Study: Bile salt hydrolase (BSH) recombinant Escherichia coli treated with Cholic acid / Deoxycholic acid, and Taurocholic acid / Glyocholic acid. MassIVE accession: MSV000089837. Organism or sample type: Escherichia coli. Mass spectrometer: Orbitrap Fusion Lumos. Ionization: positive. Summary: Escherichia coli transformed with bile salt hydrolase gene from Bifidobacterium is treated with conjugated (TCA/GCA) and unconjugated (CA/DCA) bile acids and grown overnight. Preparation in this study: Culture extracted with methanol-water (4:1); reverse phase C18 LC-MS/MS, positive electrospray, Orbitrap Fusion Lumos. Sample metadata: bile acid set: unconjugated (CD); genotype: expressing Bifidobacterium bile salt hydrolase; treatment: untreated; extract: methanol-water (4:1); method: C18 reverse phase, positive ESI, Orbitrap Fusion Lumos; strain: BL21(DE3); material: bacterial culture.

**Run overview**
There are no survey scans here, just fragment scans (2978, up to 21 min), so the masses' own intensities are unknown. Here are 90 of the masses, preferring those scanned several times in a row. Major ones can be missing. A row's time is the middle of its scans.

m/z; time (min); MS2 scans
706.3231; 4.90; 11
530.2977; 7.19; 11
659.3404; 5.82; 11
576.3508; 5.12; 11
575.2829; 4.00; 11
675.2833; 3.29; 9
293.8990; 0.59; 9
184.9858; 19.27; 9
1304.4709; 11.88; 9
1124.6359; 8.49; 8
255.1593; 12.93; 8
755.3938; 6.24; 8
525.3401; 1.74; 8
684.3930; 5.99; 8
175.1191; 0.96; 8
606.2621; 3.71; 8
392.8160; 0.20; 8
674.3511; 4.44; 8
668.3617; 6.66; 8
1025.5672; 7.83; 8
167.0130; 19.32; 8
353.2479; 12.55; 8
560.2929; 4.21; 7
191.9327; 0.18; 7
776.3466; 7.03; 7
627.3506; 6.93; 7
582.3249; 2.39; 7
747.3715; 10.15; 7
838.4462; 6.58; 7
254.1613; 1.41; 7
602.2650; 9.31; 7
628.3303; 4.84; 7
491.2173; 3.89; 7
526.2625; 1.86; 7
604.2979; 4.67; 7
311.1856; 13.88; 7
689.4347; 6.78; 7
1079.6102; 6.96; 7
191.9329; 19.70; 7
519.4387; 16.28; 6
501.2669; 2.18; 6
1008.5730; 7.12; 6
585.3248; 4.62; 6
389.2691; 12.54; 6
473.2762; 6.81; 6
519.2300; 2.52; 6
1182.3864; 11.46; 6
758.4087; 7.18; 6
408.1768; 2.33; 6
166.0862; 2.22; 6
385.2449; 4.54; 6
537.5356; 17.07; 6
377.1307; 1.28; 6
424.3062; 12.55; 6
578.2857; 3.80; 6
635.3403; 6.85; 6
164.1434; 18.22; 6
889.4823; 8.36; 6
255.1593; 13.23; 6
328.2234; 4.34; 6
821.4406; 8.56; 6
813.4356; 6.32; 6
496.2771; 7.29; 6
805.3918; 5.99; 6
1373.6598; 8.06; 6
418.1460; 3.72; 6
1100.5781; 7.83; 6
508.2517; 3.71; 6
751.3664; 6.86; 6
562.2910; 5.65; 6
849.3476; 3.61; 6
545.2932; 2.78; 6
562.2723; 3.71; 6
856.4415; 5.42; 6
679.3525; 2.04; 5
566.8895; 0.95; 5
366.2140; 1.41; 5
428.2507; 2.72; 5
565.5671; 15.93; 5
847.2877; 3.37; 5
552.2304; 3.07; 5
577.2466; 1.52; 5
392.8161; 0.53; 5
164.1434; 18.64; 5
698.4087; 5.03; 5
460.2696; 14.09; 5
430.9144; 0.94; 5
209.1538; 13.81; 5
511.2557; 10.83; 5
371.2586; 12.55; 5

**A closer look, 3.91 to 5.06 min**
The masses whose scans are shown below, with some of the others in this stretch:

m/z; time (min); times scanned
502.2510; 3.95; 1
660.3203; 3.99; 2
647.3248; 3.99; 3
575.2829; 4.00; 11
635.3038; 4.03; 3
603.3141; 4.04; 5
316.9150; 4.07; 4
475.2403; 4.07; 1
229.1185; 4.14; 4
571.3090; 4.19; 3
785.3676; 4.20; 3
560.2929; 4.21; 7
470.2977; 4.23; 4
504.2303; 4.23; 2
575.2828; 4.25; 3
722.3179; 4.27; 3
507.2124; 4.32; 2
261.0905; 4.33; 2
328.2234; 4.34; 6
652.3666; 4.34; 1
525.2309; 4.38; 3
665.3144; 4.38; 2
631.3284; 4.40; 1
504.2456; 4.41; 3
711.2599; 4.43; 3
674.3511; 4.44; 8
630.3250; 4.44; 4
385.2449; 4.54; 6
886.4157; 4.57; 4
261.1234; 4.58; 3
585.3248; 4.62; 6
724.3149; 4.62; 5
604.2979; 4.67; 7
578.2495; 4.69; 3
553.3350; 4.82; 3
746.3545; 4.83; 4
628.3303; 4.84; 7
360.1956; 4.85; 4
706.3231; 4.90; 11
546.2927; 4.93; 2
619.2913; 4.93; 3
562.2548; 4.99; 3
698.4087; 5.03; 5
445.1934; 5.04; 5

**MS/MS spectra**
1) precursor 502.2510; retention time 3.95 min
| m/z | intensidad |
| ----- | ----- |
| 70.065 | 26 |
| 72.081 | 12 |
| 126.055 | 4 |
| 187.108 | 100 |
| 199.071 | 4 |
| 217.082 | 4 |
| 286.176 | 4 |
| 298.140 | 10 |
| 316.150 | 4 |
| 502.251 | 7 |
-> Ion C21H36N5O9+, likely [M+H]+ of C21H35N5O9; structure open. Likely class: Polypeptides.
Peak assignments:
  m/z 70.065 C4H8N+
  m/z 72.081 C4H10N+
  m/z 187.108 C8H15N2O3+
  m/z 199.071 C8H11N2O4+
  m/z 286.176 C13H24N3O4+
  m/z 298.140 C13H20N3O5+
  m/z 316.150 C13H22N3O6+
  m/z 502.251 C21H36N5O9+ precursor

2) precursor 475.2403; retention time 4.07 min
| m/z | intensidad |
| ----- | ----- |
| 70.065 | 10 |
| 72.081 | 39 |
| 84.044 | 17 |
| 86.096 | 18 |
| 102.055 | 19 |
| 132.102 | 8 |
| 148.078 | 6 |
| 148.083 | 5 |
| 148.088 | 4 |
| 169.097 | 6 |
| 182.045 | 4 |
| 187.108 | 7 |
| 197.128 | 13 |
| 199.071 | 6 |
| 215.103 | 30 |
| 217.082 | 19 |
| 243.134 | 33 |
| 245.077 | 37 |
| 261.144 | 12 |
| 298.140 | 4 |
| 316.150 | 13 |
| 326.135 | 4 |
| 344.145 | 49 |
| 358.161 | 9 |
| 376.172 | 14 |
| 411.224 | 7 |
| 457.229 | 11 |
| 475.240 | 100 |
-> Ion C20H35N4O9+, likely [M+H]+ of C20H34N4O9; structure open. Likely class: Polypeptides.
Structure candidates for C20H34N4O9 [M+H]+, most likely first:
  CC(C)CC(NC(=O)C(CCC(=O)O)NC(=O)C(CC(=O)O)NC(=O)C(N)C(C)C)C(=O)O (in silico) 0.05
  CCC(C)C(NC(=O)C(CCC(=O)O)NC(=O)C(CC(=O)O)NC(=O)C(N)C(C)C)C(=O)O (in silico) 0.05
  not listed 0.90
Peak assignments:
  m/z 70.065 C4H8N+
  m/z 72.081 C4H10N+
  m/z 84.044 C4H6NO+
  m/z 86.096 C5H12N+
  m/z 102.055 C4H8NO2+
  m/z 132.102 C6H14NO2+
  m/z 169.097 C8H13N2O2+
  m/z 182.045 C8H8NO4+
  m/z 187.108 C8H15N2O3+
  m/z 197.128 C10H17N2O2+
  m/z 199.071 C8H11N2O4+
  m/z 215.103 C9H15N2O4+
  m/z 217.082 C8H13N2O5+
  m/z 243.134 C11H19N2O4+
  m/z 245.077 C9H13N2O6+
  m/z 261.144 C11H21N2O5+
  m/z 298.140 C13H20N3O5+
  m/z 316.150 C13H22N3O6+
  m/z 326.135 C14H20N3O6+
  m/z 344.145 C14H22N3O7+
  m/z 358.161 C15H24N3O7+
  m/z 376.172 C15H26N3O8+ (C5H9NO lost)
  m/z 411.224 C19H31N4O6+ (CH2O2 + H2O lost)
  m/z 457.229 C20H33N4O8+ (H2O lost)
  m/z 475.240 C20H35N4O9+ precursor

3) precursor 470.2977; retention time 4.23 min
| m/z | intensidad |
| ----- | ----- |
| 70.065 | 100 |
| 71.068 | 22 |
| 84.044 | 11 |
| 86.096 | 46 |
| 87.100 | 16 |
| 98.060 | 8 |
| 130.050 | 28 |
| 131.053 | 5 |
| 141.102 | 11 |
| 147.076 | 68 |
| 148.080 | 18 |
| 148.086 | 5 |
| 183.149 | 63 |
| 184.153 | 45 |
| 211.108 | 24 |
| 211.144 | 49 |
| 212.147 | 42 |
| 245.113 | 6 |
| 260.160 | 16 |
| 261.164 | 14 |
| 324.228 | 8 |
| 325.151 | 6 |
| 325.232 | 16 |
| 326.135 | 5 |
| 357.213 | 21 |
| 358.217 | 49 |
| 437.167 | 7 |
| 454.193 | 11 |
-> Ion C22H40N5O6+, likely [M+H]+ of C22H39N5O6; structure open. Likely class: Polypeptides.
Peak assignments:
  m/z 70.065 C4H8N+
  m/z 84.044 C4H6NO+
  m/z 86.096 C5H12N+
  m/z 98.060 C5H8NO+
  m/z 130.050 C5H8NO3+
  m/z 141.102 C7H13N2O+
  m/z 147.076 C5H11N2O3+
  m/z 183.149 C10H19N2O+
  m/z 211.108 C10H15N2O3+
  m/z 211.144 C11H19N2O2+
  m/z 245.113 C10H17N2O5+
  m/z 260.160 C11H22N3O4+
  m/z 324.228 C17H30N3O3+
  m/z 325.151 C14H21N4O5+
  m/z 326.135 C14H20N3O6+
  m/z 357.213 C16H29N4O5+

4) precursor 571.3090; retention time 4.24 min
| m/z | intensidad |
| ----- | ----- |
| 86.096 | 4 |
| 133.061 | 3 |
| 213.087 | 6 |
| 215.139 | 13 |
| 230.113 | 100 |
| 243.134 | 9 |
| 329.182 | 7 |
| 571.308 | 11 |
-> Ion C25H43N6O9+, likely [M+H]+ of C25H42N6O9; structure open. Likely class: Polypeptides.
Structure candidates for C25H42N6O9 [M+H]+, most likely first:
  CCC(C)C(NC(=O)C(N)CCC(=O)O)C(=O)NC(C(=O)N1CCCC1C(=O)NC(CC(N)=O)C(=O)O)C(C)C 0.49
  not listed 0.51
Peak assignments:
  m/z 213.087 C9H13N2O4+
  m/z 215.139 C10H19N2O3+
  m/z 230.113 C9H16N3O4+
  m/z 243.134 C11H19N2O4+
  m/z 329.182 C14H25N4O5+
  m/z 571.308 C25H43N6O9+ precursor

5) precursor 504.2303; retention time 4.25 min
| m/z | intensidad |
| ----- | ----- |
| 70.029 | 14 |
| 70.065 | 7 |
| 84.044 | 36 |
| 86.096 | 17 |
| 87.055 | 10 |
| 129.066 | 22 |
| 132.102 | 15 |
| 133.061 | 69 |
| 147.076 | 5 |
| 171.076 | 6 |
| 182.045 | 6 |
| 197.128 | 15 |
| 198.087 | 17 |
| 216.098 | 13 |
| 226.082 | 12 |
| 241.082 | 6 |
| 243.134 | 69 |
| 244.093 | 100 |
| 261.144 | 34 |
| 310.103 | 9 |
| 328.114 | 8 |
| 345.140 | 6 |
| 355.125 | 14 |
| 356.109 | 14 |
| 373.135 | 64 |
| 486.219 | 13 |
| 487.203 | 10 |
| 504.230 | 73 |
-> Ion C20H34N5O10+, likely [M+H]+ of C20H33N5O10; structure open.
Peak assignments:
  m/z 70.029 C3H4NO+
  m/z 70.065 C4H8N+
  m/z 84.044 C4H6NO+
  m/z 86.096 C5H12N+
  m/z 87.055 C3H7N2O+
  m/z 129.066 C5H9N2O2+
  m/z 132.102 C6H14NO2+
  m/z 133.061 C4H9N2O3+
  m/z 147.076 C5H11N2O3+
  m/z 171.076 C7H11N2O3+
  m/z 182.045 C8H8NO4+
  m/z 197.128 C10H17N2O2+
  m/z 198.087 C8H12N3O3+
  m/z 216.098 C8H14N3O4+
  m/z 226.082 C9H12N3O4+
  m/z 241.082 C10H13N2O5+
  m/z 243.134 C11H19N2O4+
  m/z 244.093 C9H14N3O5+
  m/z 261.144 C11H21N2O5+
  m/z 310.103 C13H16N3O6+
  m/z 328.114 C13H18N3O7+
  m/z 345.140 C13H21N4O7+
  m/z 355.125 C14H19N4O7+
  m/z 356.109 C14H18N3O8+
  m/z 373.135 C14H21N4O8+
  m/z 486.219 C20H32N5O9+ (H2O lost)
  m/z 487.203 C20H31N4O10+ (NH3 lost)
  m/z 504.230 C20H34N5O10+ precursor

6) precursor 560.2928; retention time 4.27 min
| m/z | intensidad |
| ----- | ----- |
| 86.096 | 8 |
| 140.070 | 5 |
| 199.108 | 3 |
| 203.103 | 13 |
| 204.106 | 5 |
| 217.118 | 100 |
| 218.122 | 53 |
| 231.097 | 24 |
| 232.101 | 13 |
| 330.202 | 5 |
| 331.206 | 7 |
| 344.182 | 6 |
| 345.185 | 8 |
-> Ion C24H42N5O10+, likely [M+H]+ of C24H41N5O10; structure open. Likely class: Polypeptides.
Structure candidates for C24H41N5O10 [M+H]+, most likely first:
  CCC(C)C(NC(=O)C(CCC(=O)O)NC(=O)C(N)C(C)O)C(=O)N1CCCC1C(=O)NC(C(=O)O)C(C)O (in silico) 0.12
  CC(C)CC(NC(=O)C(CCC(=O)O)NC(=O)C(N)C(C)O)C(=O)N1CCCC1C(=O)NC(C(=O)O)C(C)O (in silico) 0.07
  not listed 0.81
Peak assignments:
  m/z 86.096 C5H12N+
  m/z 140.070 C7H10NO2+
  m/z 203.103 C8H15N2O4+
  m/z 217.118 C9H17N2O4+
  m/z 231.097 C9H15N2O5+
  m/z 330.202 C15H28N3O5+
  m/z 344.182 C15H26N3O6+

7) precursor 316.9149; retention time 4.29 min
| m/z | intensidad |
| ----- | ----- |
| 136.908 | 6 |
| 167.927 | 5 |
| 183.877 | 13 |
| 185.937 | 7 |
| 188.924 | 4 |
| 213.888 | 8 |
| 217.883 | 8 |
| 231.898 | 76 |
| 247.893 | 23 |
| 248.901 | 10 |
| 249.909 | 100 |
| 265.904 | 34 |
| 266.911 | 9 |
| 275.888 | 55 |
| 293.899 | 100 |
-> Reads as inorganic or metal-containing ion.

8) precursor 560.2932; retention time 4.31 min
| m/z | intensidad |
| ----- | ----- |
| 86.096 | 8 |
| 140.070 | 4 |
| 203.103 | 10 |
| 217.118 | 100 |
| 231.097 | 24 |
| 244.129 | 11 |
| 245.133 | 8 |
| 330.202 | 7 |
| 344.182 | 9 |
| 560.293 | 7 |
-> Ion C24H42N5O10+, likely [M+H]+ of C24H41N5O10; structure open. Likely class: Polypeptides.
Structure candidates for C24H41N5O10 [M+H]+, most likely first:
  CCC(C)C(NC(=O)C(CCC(=O)O)NC(=O)C(N)C(C)O)C(=O)N1CCCC1C(=O)NC(C(=O)O)C(C)O (in silico) 0.12
  CC(C)CC(NC(=O)C(CCC(=O)O)NC(=O)C(N)C(C)O)C(=O)N1CCCC1C(=O)NC(C(=O)O)C(C)O (in silico) 0.07
  not listed 0.81
Peak assignments:
  m/z 86.096 C5H12N+
  m/z 140.070 C7H10NO2+
  m/z 203.103 C8H15N2O4+
  m/z 217.118 C9H17N2O4+
  m/z 231.097 C9H15N2O5+
  m/z 244.129 C10H18N3O4+
  m/z 245.133 C19H17+
  m/z 330.202 C15H28N3O5+
  m/z 344.182 C15H26N3O6+
  m/z 560.293 C24H42N5O10+ precursor

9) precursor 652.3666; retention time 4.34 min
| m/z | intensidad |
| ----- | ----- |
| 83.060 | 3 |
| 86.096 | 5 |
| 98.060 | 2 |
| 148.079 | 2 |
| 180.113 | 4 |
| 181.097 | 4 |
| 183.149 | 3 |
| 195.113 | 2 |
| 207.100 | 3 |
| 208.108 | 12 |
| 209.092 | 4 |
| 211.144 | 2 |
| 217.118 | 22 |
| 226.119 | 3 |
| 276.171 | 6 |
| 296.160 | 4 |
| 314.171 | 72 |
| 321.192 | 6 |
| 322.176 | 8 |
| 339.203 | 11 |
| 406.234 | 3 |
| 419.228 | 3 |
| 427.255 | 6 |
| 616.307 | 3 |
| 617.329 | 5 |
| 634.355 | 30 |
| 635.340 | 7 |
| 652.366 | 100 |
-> Ion C30H50N7O9+, likely [M+H]+ of C30H49N7O9; structure open. Likely class: Polypeptides.
Structure candidates for C30H49N7O9 [M+H]+, most likely first:
  CC(C)CC(NC(=O)C1CCCN1C(=O)C(N)CCC(N)=O)C(=O)N1CCCC1C(=O)N1CCCC1C(=O)NC(C(=O)O)C(C)O (in silico) 0.16
  not listed 0.84
Peak assignments:
  m/z 86.096 C5H12N+
  m/z 180.113 C9H14N3O+
  m/z 181.097 C9H13N2O2+
  m/z 208.108 C10H14N3O2+
  m/z 209.092 C10H13N2O3+
  m/z 217.118 C9H17N2O4+
  m/z 226.119 C10H16N3O3+
  m/z 276.171 C15H22N3O2+
  m/z 296.160 C14H22N3O4+
  m/z 314.171 C14H24N3O5+
  m/z 321.192 C16H25N4O3+
  m/z 322.176 C16H24N3O4+
  m/z 339.203 C16H27N4O4+
  m/z 406.234 C21H32N3O5+
  m/z 427.255 C20H35N4O6+
  m/z 617.329 C30H45N6O8+ (H2O + NH3 lost)
  m/z 634.355 C30H48N7O8+ (H2O lost)
  m/z 635.340 C30H47N6O9+ (NH3 lost)
  m/z 652.366 C30H50N7O9+ precursor

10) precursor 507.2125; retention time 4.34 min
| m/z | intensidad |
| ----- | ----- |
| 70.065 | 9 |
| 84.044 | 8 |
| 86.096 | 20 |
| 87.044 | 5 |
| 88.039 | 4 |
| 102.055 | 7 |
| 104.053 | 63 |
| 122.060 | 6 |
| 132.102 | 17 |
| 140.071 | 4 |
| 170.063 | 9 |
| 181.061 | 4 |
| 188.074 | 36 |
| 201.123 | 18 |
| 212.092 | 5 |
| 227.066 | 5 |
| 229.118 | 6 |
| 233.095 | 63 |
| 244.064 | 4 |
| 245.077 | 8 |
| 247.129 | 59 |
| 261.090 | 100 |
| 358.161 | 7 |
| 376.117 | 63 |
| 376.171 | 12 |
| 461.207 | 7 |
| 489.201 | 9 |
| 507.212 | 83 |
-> Ion C20H35N4O9S+, likely [M+H]+ of C20H34N4O9S; structure open. Likely class: Polypeptides.
Structure candidates for C20H34N4O9S [M+H]+, most likely first:
  CSCCC(N)C(=O)NC(CCC(=O)O)C(=O)NC(CC(=O)O)C(=O)NC(CC(C)C)C(=O)O (in silico) 0.07
  CCC(C)C(NC(=O)C(CC(=O)O)NC(=O)C(CCC(=O)O)NC(=O)C(N)CCSC)C(=O)O (in silico) 0.05
  not listed 0.88
Peak assignments:
  m/z 70.065 C4H8N+
  m/z 84.044 C4H6NO+
  m/z 86.096 C5H12N+
  m/z 87.044 C4H7O2+
  m/z 102.055 C4H8NO2+
  m/z 104.053 C4H10NS+
  m/z 122.060 C7H8NO+
  m/z 132.102 C6H14NO2+
  m/z 140.071 C7H10NO2+
  m/z 170.063 C8H12NOS+
  m/z 181.061 C8H9N2O3+
  m/z 188.074 C8H14NO2S+
  m/z 201.123 C9H17N2O3+
  m/z 212.092 C10H14NO4+
  m/z 227.066 C9H11N2O5+
  m/z 229.118 C10H17N2O4+
  m/z 244.064 C10H14NO4S+
  m/z 245.077 C9H13N2O6+
  m/z 247.129 C10H19N2O5+
  m/z 358.161 C15H24N3O7+
  m/z 376.117 C14H22N3O7S+
  m/z 376.171 C15H26N3O8+
  m/z 461.207 C19H33N4O7S+ (CH2O2 lost)
  m/z 489.201 C20H33N4O8S+ (H2O lost)
  m/z 507.212 C20H35N4O9S+ precursor

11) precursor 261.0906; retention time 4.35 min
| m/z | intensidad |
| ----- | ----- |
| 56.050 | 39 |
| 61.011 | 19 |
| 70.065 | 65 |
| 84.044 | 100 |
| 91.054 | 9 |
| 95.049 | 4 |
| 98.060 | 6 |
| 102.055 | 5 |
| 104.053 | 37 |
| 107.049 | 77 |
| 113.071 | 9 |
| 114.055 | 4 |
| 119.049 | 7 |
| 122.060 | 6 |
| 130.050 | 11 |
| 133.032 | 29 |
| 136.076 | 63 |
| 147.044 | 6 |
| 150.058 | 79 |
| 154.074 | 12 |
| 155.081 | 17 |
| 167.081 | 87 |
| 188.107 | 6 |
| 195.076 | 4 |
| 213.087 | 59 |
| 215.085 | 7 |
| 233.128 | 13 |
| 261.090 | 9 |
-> Composition C10H17N2O4S+; not identified further. Likely class: Carboxylic acids and derivatives.
Peak assignments:
  m/z 56.050 C3H6N+
  m/z 61.011 C2H5S+
  m/z 70.065 C4H8N+
  m/z 84.044 C4H6NO+
  m/z 91.054 C7H7+
  m/z 98.060 C5H8NO+
  m/z 102.055 C4H8NO2+
  m/z 104.053 C4H10NS+
  m/z 107.049 C7H7O+
  m/z 113.071 C5H9N2O+
  m/z 119.049 C8H7O+
  m/z 122.060 C7H8NO+
  m/z 130.050 C5H8NO3+
  m/z 133.032 C5H9O2S+
  m/z 136.076 C8H10NO+
  m/z 147.044 C9H7O2+
  m/z 150.058 C5H12NO2S+
  m/z 154.074 C7H10N2O2+•
  m/z 155.081 C7H11N2O2+
  m/z 167.081 C8H11N2O2+ (C2H6O2S lost)
  m/z 213.087 C9H13N2O4+ (CH4S lost)
  m/z 215.085 C9H15N2O2S+ (CH2O2 lost)
  m/z 261.090 C10H17N2O4S+ precursor

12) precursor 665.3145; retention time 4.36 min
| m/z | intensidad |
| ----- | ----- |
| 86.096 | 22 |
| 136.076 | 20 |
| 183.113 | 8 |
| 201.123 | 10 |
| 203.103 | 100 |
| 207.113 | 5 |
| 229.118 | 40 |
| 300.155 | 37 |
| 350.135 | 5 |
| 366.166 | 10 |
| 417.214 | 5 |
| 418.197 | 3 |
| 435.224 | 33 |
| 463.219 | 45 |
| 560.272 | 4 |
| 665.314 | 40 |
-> Ion C30H45N6O11+, likely [M+H]+ of C30H44N6O11; structure open. Likely class: Polypeptides.
Structure candidates for C30H44N6O11 [M+H]+, most likely first:
  CC(C)CC(N)C(=O)NC(CC(=O)O)C(=O)NC(C)C(=O)NC(Cc1ccc(O)cc1)C(=O)N1CCCC1C(=O)NC(CO)C(=O)O (in silico) 0.17
  not listed 0.83
Peak assignments:
  m/z 86.096 C5H12N+
  m/z 136.076 C8H10NO+
  m/z 183.113 C9H15N2O2+
  m/z 201.123 C9H17N2O3+
  m/z 203.103 C8H15N2O4+
  m/z 207.113 C11H15N2O2+
  m/z 229.118 C10H17N2O4+
  m/z 300.155 C13H22N3O5+
  m/z 350.135 C16H20N3O6+
  m/z 366.166 C17H24N3O6+
  m/z 417.214 C21H29N4O5+
  m/z 435.224 C21H31N4O6+
  m/z 463.219 C22H31N4O7+
  m/z 560.272 C27H38N5O8+
  m/z 665.314 C30H45N6O11+ precursor

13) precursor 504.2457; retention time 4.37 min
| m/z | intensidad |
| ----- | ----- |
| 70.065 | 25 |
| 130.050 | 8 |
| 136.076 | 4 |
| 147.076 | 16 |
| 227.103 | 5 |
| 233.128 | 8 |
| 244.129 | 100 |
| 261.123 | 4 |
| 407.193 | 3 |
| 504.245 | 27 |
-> Ion C24H34N5O7+, likely [M+H]+ of C24H33N5O7; structure open. Likely class: Polypeptides.
Structure candidates for C24H33N5O7 [M+H]+, most likely first:
  NC(=O)CCC(NC(=O)C1CCCN1C(=O)C(Cc1ccc(O)cc1)NC(=O)C1CCCN1)C(=O)O (in silico) 0.23
  not listed 0.77
Peak assignments:
  m/z 70.065 C4H8N+
  m/z 130.050 C5H8NO3+
  m/z 136.076 C8H10NO+
  m/z 147.076 C5H11N2O3+
  m/z 227.103 C10H15N2O4+
  m/z 233.128 C13H17N2O2+
  m/z 244.129 C10H18N3O4+
  m/z 504.245 C24H34N5O7+ precursor

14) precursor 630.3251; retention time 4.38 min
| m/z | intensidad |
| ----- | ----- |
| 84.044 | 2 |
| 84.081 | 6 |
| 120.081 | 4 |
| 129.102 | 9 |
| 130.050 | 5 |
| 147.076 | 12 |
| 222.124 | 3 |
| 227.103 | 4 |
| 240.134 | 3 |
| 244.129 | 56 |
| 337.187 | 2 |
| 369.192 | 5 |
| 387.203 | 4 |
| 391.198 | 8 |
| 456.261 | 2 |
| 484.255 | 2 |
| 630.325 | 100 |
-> Ion C30H44N7O8+, likely [M+H]+ of C30H43N7O8; structure open.
Structure candidates for C30H43N7O8 [M+H]+, most likely first:
  NCCCCC(NC(=O)C1CCC(=O)N1)C(=O)NC(Cc1ccccc1)C(=O)N1CCCC1C(=O)NC(CCC(N)=O)C(=O)O (in silico) 0.23
  not listed 0.77
Peak assignments:
  m/z 84.081 C5H10N+
  m/z 120.081 C8H10N+
  m/z 129.102 C6H13N2O+
  m/z 130.050 C5H8NO3+
  m/z 147.076 C5H11N2O3+
  m/z 222.124 C11H16N3O2+
  m/z 227.103 C10H15N2O4+
  m/z 240.134 C11H18N3O3+
  m/z 244.129 C10H18N3O4+
  m/z 369.192 C20H25N4O3+
  m/z 387.203 C20H27N4O4+
  m/z 391.198 C19H27N4O5+
  m/z 630.325 C30H44N7O8+ precursor

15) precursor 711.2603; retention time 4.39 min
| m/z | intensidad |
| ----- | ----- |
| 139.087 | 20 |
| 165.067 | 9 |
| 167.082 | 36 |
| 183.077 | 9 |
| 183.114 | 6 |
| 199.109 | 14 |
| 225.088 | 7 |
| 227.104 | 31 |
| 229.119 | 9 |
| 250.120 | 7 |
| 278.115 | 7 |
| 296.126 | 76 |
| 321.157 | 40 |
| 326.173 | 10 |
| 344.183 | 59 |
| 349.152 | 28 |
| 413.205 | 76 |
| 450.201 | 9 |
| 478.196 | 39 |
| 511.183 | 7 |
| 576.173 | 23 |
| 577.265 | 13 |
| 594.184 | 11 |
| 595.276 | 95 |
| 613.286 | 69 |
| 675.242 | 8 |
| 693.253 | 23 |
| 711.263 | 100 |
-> Formula C34H37ClF2N8O5 ([M+H]+), rings plus double bonds: 19. No structure assigned.
Peak assignments:
  m/z 183.114 C6H16FN2O3+
  m/z 199.109 C6H16FN2O4+
  m/z 613.286 C32H37N8O5+ (C2HClF2 lost)
  m/z 693.253 C34H36ClF2N8O4+ (H2O lost)
  m/z 711.263 C34H38ClF2N8O5+ precursor

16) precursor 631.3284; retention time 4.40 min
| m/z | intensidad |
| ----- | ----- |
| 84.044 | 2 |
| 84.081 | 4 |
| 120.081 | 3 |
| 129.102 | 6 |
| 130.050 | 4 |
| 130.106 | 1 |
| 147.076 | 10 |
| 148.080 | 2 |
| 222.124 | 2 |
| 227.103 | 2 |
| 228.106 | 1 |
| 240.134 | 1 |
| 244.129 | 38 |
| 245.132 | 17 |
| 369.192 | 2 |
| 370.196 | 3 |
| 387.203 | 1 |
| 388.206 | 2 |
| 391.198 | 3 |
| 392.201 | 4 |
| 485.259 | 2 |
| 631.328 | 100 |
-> Ion C30H44N7O8+, likely [M+H]+ of C30H43N7O8; structure open. The selected precursor is its M+1 isotope peak.

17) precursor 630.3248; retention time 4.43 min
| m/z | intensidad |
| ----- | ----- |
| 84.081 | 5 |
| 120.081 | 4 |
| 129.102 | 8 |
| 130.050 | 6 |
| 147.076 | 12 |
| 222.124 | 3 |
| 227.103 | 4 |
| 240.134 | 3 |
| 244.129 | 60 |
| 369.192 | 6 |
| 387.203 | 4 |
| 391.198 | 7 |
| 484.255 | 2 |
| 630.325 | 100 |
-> Ion C30H44N7O8+, likely [M+H]+ of C30H43N7O8; structure open. Likely class: Polypeptides.
Structure candidates for C30H43N7O8 [M+H]+, most likely first:
  NCCCCC(NC(=O)C1CCC(=O)N1)C(=O)NC(Cc1ccccc1)C(=O)N1CCCC1C(=O)NC(CCC(N)=O)C(=O)O (in silico) 0.23
  not listed 0.77
Peak assignments:
  m/z 84.081 C5H10N+
  m/z 120.081 C8H10N+
  m/z 129.102 C6H13N2O+
  m/z 130.050 C5H8NO3+
  m/z 147.076 C5H11N2O3+
  m/z 222.124 C11H16N3O2+
  m/z 227.103 C10H15N2O4+
  m/z 240.134 C11H18N3O3+
  m/z 244.129 C10H18N3O4+
  m/z 369.192 C20H25N4O3+
  m/z 387.203 C20H27N4O4+
  m/z 391.198 C19H27N4O5+
  m/z 630.325 C30H44N7O8+ precursor

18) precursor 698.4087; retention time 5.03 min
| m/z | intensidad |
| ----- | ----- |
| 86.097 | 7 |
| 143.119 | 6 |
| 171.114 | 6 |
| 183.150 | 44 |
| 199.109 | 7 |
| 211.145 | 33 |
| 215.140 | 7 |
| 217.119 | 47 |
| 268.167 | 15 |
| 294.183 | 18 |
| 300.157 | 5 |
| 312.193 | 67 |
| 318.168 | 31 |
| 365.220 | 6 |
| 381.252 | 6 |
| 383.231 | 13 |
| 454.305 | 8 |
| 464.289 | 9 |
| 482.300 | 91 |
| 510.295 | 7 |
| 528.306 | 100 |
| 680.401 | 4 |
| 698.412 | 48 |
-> Ion C32H56N7O10+, likely [M+H]+ of C32H55N7O10; structure open. Likely class: Polypeptides.
Peak assignments:
  m/z 86.097 C5H12N+
  m/z 143.119 C7H15N2O+
  m/z 171.114 C8H15N2O2+
  m/z 217.119 C10H13N6+
  m/z 268.167 C15H24O4+•
  m/z 300.157 C14H18N7O+
  m/z 312.193 C16H22N7+
  m/z 318.168 C14H20N7O2+
  m/z 510.295 C29H40N3O5+
  m/z 528.306 C29H42N3O6+
  m/z 698.412 C32H56N7O10+ precursor

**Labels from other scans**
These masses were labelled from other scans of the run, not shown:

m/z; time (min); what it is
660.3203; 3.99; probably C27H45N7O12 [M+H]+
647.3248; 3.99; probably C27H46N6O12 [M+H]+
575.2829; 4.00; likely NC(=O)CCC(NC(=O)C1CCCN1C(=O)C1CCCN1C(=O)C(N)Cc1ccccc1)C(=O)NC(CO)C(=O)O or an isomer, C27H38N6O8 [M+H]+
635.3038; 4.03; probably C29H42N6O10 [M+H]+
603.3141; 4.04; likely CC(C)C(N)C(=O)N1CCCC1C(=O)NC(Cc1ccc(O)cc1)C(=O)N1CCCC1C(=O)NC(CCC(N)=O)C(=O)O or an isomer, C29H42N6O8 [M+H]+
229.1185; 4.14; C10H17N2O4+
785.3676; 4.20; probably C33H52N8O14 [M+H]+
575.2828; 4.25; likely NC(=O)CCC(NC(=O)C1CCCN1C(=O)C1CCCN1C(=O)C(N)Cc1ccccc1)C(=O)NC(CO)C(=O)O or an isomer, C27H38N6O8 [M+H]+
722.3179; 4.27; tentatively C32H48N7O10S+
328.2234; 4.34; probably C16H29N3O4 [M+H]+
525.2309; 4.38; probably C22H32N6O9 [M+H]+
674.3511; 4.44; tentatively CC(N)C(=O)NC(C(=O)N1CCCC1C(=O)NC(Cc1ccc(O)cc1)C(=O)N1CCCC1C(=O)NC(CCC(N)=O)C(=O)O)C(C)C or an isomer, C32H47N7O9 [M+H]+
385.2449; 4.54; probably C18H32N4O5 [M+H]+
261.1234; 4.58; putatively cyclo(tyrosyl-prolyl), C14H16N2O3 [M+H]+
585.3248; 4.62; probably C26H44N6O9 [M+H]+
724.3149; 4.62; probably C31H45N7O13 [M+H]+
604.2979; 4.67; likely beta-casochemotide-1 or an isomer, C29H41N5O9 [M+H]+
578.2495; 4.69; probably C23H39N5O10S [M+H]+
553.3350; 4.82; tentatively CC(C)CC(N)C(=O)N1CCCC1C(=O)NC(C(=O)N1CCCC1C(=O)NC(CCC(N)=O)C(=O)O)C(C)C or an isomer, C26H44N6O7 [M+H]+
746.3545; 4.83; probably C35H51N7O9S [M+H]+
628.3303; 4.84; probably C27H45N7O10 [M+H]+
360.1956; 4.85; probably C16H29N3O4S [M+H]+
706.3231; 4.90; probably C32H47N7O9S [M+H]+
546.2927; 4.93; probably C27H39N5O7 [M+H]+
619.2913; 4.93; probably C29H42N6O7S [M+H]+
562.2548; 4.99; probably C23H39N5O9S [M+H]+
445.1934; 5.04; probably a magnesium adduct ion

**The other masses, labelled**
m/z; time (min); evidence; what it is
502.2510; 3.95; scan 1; probably C21H35N5O9 [M+H]+
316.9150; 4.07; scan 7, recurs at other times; probably an inorganic or metal-containing ion (perhaps background, or a peak's tail)
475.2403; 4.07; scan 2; probably C20H34N4O9 [M+H]+
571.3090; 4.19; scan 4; probably C25H42N6O9 [M+H]+
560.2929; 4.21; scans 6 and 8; probably C24H41N5O10 [M+H]+
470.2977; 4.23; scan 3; probably C22H39N5O6 [M+H]+
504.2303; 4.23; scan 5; probably C20H33N5O10 [M+H]+
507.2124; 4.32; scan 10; probably C20H34N4O9S [M+H]+
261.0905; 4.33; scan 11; C10H17N2O4S+
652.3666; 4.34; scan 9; probably C30H49N7O9 [M+H]+
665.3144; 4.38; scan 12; probably C30H44N6O11 [M+H]+
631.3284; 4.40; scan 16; perhaps an isotope peak of C30H44N7O8+
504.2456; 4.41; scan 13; probably C24H33N5O7 [M+H]+
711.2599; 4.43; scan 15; probably C34H37ClF2N8O5 [M+H]+
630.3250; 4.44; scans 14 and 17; probably C30H43N7O8 [M+H]+
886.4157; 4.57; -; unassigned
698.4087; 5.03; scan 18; probably C32H55N7O10 [M+H]+